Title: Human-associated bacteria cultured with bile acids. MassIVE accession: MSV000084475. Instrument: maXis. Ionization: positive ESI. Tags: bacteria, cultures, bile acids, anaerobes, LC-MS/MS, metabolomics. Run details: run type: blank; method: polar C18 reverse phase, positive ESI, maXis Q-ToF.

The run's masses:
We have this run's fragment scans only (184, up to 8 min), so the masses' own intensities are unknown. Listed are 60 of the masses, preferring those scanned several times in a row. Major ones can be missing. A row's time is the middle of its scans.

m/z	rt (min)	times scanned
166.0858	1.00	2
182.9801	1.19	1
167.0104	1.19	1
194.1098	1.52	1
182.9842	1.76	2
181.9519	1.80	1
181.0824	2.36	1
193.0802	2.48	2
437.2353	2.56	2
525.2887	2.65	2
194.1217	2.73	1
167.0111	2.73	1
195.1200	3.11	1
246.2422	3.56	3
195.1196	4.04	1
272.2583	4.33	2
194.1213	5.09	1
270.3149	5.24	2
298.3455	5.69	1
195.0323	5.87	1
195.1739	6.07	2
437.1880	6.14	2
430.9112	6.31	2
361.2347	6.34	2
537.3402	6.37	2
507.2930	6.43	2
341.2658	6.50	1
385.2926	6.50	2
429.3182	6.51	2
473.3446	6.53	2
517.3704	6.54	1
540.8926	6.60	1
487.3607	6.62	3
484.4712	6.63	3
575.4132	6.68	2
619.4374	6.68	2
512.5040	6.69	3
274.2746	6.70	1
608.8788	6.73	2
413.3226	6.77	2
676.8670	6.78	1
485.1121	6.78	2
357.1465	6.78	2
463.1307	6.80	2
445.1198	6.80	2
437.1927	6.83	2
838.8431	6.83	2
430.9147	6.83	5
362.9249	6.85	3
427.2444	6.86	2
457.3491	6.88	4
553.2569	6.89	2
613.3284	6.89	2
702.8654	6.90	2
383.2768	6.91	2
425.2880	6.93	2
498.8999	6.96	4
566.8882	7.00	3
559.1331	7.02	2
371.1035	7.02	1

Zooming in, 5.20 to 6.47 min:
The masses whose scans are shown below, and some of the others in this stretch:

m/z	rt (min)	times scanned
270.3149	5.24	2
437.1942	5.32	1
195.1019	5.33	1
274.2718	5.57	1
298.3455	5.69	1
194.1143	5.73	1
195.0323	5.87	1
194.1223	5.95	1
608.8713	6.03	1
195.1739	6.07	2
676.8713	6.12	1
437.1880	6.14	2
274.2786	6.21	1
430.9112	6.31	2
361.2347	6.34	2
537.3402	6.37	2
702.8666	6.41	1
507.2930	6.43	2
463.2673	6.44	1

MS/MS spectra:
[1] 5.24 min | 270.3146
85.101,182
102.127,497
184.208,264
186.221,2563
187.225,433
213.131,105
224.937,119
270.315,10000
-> Ion formula C18H40N+; adduct and structure open. Confidence 0.90. Likely class: Organonitrogen compounds. This scan alone may not settle the call.

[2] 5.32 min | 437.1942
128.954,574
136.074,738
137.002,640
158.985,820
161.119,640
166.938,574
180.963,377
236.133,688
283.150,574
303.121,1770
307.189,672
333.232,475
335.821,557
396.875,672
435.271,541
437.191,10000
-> Best ion formula, uncertain: C24H30NaO6+. This scan alone may not settle the call.

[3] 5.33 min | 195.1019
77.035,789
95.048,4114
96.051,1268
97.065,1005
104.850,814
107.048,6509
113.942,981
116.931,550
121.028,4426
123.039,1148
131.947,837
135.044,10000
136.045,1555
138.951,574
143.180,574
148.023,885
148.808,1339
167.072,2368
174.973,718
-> Losses from the precursor: C2H4 to 167.072. Best ion formula, uncertain: C11H15O3+. This scan alone may not settle the call. Confidence 0.76.

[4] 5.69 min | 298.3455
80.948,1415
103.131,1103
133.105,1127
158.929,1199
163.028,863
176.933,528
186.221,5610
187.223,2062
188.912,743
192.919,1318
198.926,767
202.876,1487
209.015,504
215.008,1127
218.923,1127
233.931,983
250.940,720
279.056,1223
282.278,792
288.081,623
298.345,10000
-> Best ion formula, uncertain: C20H44N+. This scan alone may not settle the call.

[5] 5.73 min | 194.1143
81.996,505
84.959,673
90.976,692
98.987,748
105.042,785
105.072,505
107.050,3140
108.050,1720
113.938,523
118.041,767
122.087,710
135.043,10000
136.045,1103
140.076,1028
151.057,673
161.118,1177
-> Low-mass fragments fit 161.118 C8H17O3+.

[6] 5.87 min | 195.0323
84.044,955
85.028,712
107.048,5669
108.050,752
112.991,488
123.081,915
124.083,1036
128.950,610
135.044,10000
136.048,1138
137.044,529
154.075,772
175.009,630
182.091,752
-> Low-mass fragments fit 85.028 C4H5O2+.

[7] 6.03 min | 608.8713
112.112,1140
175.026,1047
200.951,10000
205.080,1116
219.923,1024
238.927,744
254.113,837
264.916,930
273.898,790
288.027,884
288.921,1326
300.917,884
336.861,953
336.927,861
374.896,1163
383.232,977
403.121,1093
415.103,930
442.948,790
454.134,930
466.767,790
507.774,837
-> Reads as inorganic or metal-containing ion. Confidence 0.65.

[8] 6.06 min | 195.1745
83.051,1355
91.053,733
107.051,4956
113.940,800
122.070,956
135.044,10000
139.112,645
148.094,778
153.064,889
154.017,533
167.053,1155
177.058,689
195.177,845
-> Ion formula C13H23O+; adduct and structure open. This scan alone may not settle the call. Some main peaks are unassigned, so the spectrum may be mixed.

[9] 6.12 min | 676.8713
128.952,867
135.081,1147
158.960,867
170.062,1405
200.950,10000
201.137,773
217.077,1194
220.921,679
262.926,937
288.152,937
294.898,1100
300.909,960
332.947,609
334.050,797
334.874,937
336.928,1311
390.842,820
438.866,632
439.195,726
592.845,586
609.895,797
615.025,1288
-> Reads as inorganic or metal-containing ion. Confidence 0.65.

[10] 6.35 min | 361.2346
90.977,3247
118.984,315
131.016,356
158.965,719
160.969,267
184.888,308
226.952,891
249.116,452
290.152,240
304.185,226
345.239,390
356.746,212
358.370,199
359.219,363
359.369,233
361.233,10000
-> Best ion formula, uncertain: C20H34NaO4+. This scan alone may not settle the call.

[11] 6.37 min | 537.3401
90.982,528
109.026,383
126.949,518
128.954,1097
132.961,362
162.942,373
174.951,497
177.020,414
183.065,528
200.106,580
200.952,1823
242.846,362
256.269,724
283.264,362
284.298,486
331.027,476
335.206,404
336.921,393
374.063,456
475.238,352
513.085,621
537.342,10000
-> Best ion formula, uncertain: C28H50NaO8+. This scan alone may not settle the call.

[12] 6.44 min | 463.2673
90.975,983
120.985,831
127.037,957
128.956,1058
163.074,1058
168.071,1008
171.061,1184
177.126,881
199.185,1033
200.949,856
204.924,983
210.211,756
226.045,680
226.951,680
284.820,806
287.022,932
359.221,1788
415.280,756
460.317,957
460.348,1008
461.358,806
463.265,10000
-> Fragments: 177.126 C10H18NaO+, 127.037 C4H8NaO3+. Best ion formula, uncertain: C24H40NaO7+.

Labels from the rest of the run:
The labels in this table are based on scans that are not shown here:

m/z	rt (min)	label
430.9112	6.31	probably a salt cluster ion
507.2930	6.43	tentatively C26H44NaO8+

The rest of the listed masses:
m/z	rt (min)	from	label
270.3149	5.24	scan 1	probably C18H40N+
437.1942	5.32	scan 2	tentatively C24H30NaO6+
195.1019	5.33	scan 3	tentatively C11H15O3+
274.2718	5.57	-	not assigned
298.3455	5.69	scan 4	tentatively C20H44N+
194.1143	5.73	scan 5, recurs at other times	not assigned (perhaps background, or a peak's tail)
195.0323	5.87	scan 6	not assigned
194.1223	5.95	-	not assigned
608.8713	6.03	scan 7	probably an inorganic or metal-containing ion
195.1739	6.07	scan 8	probably C13H23O+ (the spectrum may be mixed)
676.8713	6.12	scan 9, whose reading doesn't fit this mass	not assigned
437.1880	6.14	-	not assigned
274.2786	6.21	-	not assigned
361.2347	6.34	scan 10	tentatively C20H34NaO4+
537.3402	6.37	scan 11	tentatively C28H50NaO8+
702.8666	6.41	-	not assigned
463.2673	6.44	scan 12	tentatively C24H40NaO7+